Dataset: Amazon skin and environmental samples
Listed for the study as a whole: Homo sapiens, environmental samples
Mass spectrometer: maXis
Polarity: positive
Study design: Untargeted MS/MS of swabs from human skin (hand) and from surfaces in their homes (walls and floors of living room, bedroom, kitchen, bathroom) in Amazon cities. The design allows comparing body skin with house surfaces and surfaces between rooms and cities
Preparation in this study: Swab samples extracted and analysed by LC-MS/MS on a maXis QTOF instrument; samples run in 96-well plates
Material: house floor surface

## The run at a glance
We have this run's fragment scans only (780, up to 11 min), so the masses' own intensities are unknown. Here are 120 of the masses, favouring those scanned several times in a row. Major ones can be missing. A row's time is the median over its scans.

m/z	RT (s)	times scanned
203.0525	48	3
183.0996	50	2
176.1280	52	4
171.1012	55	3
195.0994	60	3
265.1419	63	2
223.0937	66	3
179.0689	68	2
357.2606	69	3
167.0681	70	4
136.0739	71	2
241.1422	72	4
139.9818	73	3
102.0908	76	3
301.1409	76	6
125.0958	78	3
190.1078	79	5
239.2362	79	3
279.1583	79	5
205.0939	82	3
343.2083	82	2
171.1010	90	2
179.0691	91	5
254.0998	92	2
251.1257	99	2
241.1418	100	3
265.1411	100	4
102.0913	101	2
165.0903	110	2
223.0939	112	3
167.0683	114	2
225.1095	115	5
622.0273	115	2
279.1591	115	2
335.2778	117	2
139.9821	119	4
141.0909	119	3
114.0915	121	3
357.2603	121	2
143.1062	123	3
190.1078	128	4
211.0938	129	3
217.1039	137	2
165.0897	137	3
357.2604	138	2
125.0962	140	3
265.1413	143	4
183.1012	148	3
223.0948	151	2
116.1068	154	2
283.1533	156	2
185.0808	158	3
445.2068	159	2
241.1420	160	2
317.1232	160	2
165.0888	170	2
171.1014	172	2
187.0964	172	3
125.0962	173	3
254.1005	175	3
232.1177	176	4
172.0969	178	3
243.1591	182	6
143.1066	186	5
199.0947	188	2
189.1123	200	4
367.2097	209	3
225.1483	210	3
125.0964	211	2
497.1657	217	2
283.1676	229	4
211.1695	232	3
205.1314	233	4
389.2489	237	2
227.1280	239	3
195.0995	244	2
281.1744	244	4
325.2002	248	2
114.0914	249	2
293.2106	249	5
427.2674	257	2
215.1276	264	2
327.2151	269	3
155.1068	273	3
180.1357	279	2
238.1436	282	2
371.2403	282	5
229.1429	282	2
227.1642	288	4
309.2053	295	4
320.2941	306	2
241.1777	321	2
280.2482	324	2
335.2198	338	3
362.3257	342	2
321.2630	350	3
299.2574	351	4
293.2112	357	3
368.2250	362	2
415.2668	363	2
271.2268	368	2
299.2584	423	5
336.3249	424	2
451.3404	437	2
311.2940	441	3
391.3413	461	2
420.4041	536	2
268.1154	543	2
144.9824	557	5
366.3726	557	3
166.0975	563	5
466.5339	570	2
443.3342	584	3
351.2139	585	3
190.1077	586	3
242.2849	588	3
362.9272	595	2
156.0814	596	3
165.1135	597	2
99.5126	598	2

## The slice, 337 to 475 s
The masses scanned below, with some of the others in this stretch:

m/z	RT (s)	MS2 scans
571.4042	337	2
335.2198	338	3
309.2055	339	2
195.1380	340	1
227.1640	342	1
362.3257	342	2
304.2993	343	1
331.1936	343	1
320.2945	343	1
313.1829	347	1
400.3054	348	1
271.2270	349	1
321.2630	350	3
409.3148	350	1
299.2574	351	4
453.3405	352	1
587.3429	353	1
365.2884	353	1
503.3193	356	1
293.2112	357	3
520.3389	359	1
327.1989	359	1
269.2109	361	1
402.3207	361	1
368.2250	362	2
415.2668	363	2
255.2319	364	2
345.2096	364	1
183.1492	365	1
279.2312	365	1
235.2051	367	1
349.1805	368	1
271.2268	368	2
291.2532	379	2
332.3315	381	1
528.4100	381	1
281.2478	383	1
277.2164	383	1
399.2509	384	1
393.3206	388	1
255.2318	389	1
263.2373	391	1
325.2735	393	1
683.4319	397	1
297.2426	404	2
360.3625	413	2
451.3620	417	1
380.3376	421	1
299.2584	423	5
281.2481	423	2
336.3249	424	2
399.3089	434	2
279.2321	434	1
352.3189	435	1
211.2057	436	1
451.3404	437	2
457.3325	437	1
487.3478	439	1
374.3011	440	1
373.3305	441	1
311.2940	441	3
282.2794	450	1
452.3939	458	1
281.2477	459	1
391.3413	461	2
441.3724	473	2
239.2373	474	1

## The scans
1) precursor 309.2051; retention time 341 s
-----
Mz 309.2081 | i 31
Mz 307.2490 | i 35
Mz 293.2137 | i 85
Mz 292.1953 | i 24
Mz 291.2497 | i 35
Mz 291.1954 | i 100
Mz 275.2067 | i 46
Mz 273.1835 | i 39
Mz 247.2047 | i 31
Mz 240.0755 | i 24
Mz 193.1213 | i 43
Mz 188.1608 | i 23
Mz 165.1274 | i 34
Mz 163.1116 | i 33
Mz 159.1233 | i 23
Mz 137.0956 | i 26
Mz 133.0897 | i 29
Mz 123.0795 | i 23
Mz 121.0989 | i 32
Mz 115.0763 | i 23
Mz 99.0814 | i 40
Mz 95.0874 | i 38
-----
Composition C18H29O4+; not identified further. This scan alone may not settle the call.

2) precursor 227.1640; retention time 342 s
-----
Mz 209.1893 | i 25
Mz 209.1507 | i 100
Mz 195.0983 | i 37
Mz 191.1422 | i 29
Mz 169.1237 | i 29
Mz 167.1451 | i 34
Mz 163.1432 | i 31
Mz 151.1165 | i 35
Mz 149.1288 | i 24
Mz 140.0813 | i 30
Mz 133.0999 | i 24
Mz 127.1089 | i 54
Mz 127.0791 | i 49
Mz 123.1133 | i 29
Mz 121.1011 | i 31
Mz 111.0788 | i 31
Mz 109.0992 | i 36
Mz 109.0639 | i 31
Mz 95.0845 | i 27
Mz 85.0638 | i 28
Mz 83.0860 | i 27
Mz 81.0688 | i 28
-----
Composition C13H23O3+; not identified further. Some main peaks are unassigned, so the spectrum may be mixed.

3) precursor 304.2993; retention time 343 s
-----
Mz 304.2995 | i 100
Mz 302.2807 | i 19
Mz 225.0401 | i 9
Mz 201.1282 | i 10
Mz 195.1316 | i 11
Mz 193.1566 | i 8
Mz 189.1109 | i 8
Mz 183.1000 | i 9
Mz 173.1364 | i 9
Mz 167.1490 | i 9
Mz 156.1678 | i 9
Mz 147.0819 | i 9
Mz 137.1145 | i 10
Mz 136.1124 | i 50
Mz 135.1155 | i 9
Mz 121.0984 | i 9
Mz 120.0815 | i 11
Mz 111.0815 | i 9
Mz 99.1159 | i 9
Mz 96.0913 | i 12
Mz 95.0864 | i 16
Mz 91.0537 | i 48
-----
Ion formula probably C21H38N+. This scan alone may not settle the call.

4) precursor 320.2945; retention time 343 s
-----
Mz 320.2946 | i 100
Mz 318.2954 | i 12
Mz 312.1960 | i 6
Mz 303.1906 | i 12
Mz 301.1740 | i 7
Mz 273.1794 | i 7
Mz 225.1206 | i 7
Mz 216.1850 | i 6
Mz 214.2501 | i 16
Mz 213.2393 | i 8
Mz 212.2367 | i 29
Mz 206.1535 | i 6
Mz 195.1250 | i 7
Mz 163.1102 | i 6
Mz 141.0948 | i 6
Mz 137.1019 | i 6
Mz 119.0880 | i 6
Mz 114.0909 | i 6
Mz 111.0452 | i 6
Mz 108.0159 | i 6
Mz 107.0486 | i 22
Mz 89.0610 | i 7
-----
Ion formula probably C21H38NO+.

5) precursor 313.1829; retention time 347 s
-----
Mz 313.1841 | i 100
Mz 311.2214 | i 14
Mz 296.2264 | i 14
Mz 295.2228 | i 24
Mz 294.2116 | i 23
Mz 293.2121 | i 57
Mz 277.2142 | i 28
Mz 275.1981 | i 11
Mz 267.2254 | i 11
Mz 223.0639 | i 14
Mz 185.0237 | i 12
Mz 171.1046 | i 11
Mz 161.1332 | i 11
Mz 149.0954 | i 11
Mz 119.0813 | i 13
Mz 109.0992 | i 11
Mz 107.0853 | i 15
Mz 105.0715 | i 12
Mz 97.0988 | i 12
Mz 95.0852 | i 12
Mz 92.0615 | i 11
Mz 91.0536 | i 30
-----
Low-mass fragments fit 161.1332 C12H17+, 119.0813 C4H11N2O2+, 107.0853 C8H11+, 95.0852 C7H11+, 91.0536 C7H7+.

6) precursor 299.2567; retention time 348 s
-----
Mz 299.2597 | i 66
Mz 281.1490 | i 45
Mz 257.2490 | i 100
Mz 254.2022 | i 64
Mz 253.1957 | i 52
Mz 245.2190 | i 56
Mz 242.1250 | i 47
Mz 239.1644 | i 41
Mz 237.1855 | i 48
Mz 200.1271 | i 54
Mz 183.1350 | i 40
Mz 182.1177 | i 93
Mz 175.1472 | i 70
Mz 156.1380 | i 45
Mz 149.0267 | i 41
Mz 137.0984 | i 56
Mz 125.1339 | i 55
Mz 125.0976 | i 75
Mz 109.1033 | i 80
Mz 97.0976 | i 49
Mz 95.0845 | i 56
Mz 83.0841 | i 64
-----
Ion formula probably C18H35O3+. This scan alone may not settle the call. Some main peaks are unassigned, so the spectrum may be mixed.

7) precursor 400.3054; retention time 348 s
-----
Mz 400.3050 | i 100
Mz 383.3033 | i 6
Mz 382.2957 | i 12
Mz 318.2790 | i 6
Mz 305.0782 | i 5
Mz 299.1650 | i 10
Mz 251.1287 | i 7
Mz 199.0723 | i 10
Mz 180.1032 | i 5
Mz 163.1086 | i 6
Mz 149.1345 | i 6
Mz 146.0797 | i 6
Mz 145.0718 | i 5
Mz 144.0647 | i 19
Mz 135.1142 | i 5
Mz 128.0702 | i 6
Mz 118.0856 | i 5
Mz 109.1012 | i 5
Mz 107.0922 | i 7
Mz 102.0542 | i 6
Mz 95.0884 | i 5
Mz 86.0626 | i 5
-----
Ion formula probably C22H42NO5+.

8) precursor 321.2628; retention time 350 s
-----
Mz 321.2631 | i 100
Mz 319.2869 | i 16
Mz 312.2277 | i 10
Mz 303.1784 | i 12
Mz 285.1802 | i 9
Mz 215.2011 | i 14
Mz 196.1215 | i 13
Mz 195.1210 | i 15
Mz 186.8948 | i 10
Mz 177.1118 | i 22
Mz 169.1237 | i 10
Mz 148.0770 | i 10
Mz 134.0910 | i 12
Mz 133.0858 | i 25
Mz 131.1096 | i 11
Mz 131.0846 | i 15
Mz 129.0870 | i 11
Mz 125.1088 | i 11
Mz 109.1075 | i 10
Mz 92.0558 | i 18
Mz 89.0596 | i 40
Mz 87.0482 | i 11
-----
Ion formula probably C17H37O5+. This scan alone may not settle the call.

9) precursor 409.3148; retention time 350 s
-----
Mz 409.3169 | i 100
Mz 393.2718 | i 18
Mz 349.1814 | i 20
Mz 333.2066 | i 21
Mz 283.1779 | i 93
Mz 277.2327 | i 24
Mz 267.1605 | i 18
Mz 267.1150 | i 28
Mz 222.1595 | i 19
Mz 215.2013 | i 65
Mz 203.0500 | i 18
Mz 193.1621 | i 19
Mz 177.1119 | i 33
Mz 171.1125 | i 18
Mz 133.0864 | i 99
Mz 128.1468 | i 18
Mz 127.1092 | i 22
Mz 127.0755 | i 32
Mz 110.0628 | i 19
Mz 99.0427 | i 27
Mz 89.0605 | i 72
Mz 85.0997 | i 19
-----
Low-mass fragments fit 133.0864 C6H13O3+, 89.0605 C4H9O2+.

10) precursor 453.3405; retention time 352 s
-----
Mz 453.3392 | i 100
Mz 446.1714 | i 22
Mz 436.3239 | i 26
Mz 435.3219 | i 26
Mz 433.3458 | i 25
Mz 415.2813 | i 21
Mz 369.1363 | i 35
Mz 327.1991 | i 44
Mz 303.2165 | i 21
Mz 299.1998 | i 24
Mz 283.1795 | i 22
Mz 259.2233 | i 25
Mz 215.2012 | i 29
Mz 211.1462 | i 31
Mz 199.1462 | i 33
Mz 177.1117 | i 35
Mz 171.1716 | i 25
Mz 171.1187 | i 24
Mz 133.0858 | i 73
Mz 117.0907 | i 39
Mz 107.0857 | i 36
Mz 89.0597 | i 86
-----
Ion formula probably C23H49O8+. This scan alone may not settle the call. Some main peaks are unassigned, so the spectrum may be mixed.

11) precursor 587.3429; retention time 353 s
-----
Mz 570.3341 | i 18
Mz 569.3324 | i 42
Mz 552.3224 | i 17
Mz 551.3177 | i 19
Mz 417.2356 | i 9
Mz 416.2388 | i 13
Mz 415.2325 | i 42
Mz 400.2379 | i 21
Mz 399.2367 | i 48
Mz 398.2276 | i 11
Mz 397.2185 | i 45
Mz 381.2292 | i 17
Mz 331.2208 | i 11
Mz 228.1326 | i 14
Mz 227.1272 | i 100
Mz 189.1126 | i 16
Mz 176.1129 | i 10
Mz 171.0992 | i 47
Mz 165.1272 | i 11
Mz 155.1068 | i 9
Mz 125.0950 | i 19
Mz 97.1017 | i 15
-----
Ion formula probably C30H51O11+. (p = 0.59).
Peak formulas, by exact mass:
- 97.1017 C7H13+
- 155.1068 C9H15O2+
- 165.1272 C11H17O+
- 189.1126 C9H17O4+
- 227.1272 C12H19O4+
- 381.2292 C21H33O6+
- 398.2276 C21H34O7+•
- 399.2367 C21H35O7+
- 415.2325 C21H35O8+
- 569.3324 C30H49O10+

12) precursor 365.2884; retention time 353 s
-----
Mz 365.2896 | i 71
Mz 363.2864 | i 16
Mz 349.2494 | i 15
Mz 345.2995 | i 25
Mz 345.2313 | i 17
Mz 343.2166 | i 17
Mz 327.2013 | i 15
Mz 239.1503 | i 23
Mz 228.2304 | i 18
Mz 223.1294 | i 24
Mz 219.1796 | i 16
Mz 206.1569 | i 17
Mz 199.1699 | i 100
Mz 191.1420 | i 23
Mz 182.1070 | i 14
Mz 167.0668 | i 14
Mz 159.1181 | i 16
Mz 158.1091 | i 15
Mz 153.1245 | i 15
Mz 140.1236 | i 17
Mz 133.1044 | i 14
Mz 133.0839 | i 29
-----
No confident match or formula.

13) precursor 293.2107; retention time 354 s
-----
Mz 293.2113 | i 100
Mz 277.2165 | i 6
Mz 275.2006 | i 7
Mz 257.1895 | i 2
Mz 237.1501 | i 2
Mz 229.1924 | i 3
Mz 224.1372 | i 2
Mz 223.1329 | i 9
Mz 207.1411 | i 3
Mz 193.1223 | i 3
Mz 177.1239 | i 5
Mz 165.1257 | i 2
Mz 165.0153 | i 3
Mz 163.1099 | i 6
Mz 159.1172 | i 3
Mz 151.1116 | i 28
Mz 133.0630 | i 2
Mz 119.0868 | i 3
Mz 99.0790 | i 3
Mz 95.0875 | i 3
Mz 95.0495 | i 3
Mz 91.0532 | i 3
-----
Ion formula probably C18H29O3+. (p = 0.81).
Peak formulas, by exact mass:
- 91.0532 C7H7+
- 95.0495 C6H7O+
- 151.1116 C10H15O+
- 159.1172 C12H15+
- 193.1223 C12H17O2+
- 223.1329 C13H19O3+
- 237.1501 C14H21O3+
- 257.1895 C18H25O+
- 275.2006 C18H27O2+
- 293.2113 precursor

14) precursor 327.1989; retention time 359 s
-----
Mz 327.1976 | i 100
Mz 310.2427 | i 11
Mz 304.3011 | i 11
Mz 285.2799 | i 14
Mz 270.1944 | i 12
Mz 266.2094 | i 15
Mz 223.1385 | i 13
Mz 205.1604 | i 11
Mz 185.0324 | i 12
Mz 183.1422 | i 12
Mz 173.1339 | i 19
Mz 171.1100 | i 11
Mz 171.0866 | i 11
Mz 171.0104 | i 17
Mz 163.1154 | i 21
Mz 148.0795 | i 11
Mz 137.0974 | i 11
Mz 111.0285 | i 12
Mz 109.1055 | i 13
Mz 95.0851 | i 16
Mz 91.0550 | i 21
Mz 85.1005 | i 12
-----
Ion formula probably C18H31O3S+.

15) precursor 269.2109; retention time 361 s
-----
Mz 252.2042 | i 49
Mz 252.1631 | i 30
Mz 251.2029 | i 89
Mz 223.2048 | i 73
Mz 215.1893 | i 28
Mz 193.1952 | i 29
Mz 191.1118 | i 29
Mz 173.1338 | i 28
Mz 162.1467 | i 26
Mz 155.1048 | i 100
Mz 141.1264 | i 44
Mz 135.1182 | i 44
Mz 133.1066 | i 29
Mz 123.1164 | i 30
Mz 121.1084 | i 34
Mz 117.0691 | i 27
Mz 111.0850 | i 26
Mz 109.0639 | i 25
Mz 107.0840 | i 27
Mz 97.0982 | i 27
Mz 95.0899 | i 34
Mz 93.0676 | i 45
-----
Ion formula probably C16H29O3+. Some main peaks are unassigned, so the spectrum may be mixed.

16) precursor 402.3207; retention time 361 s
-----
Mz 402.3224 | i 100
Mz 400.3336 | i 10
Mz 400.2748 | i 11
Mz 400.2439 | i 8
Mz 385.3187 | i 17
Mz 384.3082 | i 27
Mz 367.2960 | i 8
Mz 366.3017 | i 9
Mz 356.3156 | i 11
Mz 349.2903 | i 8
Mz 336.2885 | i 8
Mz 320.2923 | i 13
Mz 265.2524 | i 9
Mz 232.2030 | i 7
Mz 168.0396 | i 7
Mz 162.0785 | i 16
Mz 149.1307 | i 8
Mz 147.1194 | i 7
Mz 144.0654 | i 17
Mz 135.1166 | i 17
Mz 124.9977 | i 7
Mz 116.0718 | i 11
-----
Ion formula probably C22H44NO5+.

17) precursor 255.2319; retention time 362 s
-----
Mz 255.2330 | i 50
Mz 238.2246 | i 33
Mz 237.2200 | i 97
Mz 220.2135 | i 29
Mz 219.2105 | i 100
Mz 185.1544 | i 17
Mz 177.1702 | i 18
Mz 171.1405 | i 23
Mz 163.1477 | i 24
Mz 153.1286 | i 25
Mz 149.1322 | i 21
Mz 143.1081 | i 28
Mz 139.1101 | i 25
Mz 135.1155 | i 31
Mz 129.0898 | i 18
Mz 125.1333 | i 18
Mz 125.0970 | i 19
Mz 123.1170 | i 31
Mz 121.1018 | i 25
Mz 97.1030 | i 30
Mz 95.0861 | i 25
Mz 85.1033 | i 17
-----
Composition C16H31O2+; not identified further. This scan alone may not settle the call.

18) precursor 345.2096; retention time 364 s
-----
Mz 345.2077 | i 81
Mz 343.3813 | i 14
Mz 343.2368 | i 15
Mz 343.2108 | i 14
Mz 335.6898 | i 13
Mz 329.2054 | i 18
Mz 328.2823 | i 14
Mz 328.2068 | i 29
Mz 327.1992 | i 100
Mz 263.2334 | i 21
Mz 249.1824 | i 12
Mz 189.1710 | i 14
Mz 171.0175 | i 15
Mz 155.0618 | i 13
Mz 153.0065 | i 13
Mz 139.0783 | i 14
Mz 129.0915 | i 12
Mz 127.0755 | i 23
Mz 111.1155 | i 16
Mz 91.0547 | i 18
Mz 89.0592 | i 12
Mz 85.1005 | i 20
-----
Ion formula probably C18H33O4S+. May be an in-source fragment. Some main peaks are unassigned, so the spectrum may be mixed.

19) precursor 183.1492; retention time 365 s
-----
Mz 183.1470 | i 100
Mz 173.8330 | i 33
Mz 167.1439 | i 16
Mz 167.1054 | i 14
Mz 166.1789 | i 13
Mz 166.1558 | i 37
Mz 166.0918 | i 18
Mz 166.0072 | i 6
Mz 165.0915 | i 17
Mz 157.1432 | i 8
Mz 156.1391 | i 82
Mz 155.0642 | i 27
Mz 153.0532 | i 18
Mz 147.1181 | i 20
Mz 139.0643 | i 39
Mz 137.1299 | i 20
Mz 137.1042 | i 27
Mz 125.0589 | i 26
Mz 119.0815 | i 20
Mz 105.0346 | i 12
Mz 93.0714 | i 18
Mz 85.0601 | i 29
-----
Mass differences fit HCN to 156.1391. Low-mass fragments fit 156.1391 C9H18NO+.

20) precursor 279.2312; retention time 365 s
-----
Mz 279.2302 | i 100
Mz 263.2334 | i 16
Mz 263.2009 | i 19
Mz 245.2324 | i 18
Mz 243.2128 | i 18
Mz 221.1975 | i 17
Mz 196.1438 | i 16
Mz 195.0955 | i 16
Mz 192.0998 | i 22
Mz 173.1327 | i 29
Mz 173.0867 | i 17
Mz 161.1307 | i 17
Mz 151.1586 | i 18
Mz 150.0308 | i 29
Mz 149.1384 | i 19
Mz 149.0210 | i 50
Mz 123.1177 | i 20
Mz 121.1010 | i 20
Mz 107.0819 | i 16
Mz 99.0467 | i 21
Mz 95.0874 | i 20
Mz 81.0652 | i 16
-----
Composition C18H31O2+; not identified further. This scan alone may not settle the call. Some main peaks are unassigned, so the spectrum may be mixed.

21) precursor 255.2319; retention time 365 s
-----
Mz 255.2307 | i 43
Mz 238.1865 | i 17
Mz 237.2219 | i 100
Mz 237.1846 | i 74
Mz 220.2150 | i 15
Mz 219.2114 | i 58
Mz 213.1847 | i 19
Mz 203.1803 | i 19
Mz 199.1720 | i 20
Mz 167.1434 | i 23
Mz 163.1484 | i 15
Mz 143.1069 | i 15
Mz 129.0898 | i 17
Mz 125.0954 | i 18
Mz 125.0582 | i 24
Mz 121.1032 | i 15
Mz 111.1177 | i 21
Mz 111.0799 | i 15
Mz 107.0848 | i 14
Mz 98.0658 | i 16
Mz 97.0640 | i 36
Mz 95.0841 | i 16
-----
Composition C16H31O2+; not identified further. (p = 1.00).
Peak formulas, by exact mass:
- 97.0640 C6H9O+
- 107.0848 C8H11+
- 111.0799 C7H11O+
- 111.1177 C8H15+
- 125.0954 C8H13O+
- 143.1069 C8H15O2+
- 167.1434 C11H19O+
- 203.1803 C15H23+
- 213.1847 C13H25O2+
- 219.2114 C16H27+
- 237.2219 C16H29O+
- 255.2307 precursor

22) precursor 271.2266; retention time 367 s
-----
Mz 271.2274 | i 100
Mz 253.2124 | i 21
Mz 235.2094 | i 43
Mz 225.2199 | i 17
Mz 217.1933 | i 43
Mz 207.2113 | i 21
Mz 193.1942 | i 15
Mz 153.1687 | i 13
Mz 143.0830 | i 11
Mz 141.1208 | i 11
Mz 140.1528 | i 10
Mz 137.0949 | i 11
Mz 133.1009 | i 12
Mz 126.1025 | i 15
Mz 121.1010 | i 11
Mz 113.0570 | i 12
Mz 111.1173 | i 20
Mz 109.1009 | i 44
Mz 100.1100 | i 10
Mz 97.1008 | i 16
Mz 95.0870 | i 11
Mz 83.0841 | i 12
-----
Composition C16H31O3+; not identified further.

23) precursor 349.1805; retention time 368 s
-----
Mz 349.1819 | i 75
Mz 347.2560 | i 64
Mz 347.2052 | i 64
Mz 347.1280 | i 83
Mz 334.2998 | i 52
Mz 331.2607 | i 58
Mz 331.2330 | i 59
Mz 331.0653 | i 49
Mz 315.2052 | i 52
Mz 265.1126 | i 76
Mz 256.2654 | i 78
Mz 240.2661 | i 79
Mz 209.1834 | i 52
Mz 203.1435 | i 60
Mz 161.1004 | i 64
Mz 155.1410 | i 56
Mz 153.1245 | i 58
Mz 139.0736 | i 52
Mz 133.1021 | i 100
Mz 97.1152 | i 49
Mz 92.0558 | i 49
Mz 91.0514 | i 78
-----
Ion formula probably C18H30NaO3S+. This ion alone may not settle the call.

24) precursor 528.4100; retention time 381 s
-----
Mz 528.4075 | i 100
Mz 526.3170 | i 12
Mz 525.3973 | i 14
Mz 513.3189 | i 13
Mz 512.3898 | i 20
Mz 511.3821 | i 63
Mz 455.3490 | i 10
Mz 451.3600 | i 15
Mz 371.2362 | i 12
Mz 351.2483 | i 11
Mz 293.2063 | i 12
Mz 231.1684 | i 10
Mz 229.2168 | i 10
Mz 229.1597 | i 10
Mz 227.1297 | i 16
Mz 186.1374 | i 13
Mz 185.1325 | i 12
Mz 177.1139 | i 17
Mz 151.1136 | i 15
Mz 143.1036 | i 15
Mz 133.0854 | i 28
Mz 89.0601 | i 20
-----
Ion formula probably C26H58NO9+. This scan alone may not settle the call.

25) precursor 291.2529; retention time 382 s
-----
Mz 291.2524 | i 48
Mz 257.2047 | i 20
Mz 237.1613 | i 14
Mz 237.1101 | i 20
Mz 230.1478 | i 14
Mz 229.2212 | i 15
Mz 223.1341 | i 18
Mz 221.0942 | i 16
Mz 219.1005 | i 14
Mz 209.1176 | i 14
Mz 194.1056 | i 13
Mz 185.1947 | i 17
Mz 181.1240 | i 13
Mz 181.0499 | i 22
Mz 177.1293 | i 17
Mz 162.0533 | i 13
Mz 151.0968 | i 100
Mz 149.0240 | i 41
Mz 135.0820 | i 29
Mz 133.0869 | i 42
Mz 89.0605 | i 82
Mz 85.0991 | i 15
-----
C16H35O4+; most likely C16H34O4 as [M+H]+. No structure assigned. Some main peaks are unassigned, so the spectrum may be mixed.

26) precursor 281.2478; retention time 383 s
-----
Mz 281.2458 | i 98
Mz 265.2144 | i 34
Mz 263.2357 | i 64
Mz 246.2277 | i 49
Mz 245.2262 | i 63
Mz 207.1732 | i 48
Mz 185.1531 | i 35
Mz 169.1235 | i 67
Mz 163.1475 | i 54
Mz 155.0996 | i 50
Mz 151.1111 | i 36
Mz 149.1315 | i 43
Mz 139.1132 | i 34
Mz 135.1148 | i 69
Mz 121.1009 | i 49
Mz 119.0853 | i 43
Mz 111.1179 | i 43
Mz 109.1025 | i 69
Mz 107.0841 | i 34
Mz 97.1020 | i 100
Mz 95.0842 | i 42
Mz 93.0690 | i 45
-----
Likely the lipid FA 18:2 (C18H32O2, [M+H]+).

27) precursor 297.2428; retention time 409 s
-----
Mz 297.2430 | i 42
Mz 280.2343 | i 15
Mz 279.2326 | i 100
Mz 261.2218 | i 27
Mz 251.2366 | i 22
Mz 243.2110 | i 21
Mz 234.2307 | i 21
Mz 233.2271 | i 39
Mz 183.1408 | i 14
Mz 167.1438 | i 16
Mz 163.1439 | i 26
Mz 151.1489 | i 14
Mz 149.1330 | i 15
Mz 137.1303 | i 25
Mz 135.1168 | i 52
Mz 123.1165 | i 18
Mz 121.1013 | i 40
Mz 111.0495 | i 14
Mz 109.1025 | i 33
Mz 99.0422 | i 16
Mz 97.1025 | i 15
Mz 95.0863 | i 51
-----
Composition C18H33O3+; not identified further. (p = 0.99).
Peak formulas, by exact mass:
- 95.0863 C7H11+
- 121.1013 C9H13+
- 123.1165 C9H15+
- 135.1168 C10H15+
- 149.1330 C11H17+
- 151.1489 C11H19+
- 167.1438 C11H19O+
- 233.2271 C17H29+
- 243.2110 C18H27+
- 251.2366 C17H31O+
- 261.2218 C18H29O+
- 279.2326 C18H31O2+
- 297.2430 precursor

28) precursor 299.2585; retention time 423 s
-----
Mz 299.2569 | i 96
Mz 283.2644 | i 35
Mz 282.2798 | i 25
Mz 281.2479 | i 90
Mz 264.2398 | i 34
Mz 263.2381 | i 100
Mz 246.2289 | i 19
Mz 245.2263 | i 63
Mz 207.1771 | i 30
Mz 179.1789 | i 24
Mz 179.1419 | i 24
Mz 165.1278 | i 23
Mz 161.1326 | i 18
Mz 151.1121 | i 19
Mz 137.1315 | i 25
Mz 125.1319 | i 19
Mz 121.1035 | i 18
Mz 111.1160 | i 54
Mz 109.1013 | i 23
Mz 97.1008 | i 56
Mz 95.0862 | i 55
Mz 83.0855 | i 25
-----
Composition C18H35O3+; not identified further. (p = 1.00).
Peak formulas, by exact mass:
- 83.0855 C6H11+
- 95.0862 C7H11+
- 97.1008 C7H13+
- 109.1013 C8H13+
- 111.1160 C8H15+
- 125.1319 C9H17+
- 137.1315 C10H17+
- 151.1121 C10H15O+
- 161.1326 C12H17+
- 179.1789 C13H23+
- 245.2263 C18H29+
- 263.2381 C18H31O+
- 281.2479 C18H33O2+
- 299.2569 precursor

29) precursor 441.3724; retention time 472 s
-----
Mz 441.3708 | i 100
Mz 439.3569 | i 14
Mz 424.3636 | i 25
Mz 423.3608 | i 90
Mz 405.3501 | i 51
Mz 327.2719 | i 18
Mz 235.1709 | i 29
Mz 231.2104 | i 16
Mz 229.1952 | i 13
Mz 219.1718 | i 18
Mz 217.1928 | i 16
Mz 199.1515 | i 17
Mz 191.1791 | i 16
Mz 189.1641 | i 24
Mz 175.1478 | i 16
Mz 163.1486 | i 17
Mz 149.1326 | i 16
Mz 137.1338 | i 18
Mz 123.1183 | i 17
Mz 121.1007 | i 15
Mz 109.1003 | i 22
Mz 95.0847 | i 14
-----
C30H49O2+; most likely C30H48O2 as [M+H]+. No structure assigned. (p = 0.96).
Peak formulas, by exact mass:
- 95.0847 C7H11+
- 109.1003 C8H13+
- 121.1007 C9H13+
- 149.1326 C11H17+
- 163.1486 C12H19+
- 175.1478 C13H19+
- 189.1641 C14H21+
- 191.1791 C14H23+
- 229.1952 C17H25+
- 231.2104 C17H27+
- 405.3501 C30H45+
- 423.3608 C30H47O+
- 441.3708 precursor

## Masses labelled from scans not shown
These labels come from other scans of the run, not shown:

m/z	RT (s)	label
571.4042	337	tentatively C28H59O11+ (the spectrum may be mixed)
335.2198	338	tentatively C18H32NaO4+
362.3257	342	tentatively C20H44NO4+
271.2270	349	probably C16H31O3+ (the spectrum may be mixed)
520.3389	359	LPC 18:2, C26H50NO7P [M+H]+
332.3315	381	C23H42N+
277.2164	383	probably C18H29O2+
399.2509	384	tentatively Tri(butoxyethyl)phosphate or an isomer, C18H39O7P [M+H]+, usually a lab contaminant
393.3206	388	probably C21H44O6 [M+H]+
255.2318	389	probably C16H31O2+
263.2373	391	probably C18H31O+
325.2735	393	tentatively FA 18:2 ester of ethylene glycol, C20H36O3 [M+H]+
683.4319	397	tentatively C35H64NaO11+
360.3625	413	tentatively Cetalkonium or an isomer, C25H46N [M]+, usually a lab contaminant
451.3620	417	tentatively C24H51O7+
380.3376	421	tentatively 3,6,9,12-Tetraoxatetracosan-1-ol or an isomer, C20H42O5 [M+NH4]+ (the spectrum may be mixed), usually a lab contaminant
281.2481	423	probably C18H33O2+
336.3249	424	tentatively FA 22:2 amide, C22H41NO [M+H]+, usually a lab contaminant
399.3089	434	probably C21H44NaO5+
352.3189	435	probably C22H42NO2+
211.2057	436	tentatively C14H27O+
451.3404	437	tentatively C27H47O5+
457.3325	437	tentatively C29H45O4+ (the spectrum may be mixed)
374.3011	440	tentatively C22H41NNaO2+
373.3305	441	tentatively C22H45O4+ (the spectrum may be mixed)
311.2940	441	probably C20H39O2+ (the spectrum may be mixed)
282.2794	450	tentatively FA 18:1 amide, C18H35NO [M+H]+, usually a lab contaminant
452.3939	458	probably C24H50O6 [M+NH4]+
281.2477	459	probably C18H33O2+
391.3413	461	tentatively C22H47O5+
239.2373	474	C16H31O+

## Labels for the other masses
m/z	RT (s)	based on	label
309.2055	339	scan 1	probably C18H29O4+
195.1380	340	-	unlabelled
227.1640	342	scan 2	probably C13H23O3+ (the spectrum may be mixed)
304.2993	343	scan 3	tentatively C21H38N+
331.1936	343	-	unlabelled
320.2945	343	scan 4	tentatively C21H38NO+
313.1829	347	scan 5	unlabelled
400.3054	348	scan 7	tentatively C22H42NO5+
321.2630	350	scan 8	tentatively C17H37O5+
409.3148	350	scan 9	unlabelled
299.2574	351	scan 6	tentatively C18H35O3+ (the spectrum may be mixed)
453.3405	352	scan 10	tentatively C23H49O8+ (the spectrum may be mixed)
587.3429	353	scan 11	tentatively C30H51O11+
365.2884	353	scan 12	unlabelled
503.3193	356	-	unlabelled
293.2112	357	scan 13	tentatively C18H29O3+
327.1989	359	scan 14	tentatively C18H31O3S+
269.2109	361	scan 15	tentatively C16H29O3+ (the spectrum may be mixed)
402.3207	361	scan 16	tentatively C22H44NO5+
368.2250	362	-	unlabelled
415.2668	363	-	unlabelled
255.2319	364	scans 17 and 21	probably C16H31O2+
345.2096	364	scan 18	tentatively C18H33O4S+ (the spectrum may be mixed)
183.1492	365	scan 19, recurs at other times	unlabelled (perhaps background, or a peak's tail)
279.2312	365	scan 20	probably C18H31O2+ (the spectrum may be mixed)
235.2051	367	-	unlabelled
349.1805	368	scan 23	tentatively C18H30NaO3S+
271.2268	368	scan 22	probably C16H31O3+
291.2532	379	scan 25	probably C16H34O4 [M+H]+ (the spectrum may be mixed)
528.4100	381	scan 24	tentatively C26H58NO9+
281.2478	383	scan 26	likely FA 18:2, C18H32O2 [M+H]+
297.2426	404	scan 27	C18H33O3+
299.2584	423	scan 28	C18H35O3+
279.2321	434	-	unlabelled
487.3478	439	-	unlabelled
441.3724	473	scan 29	probably C30H48O2 [M+H]+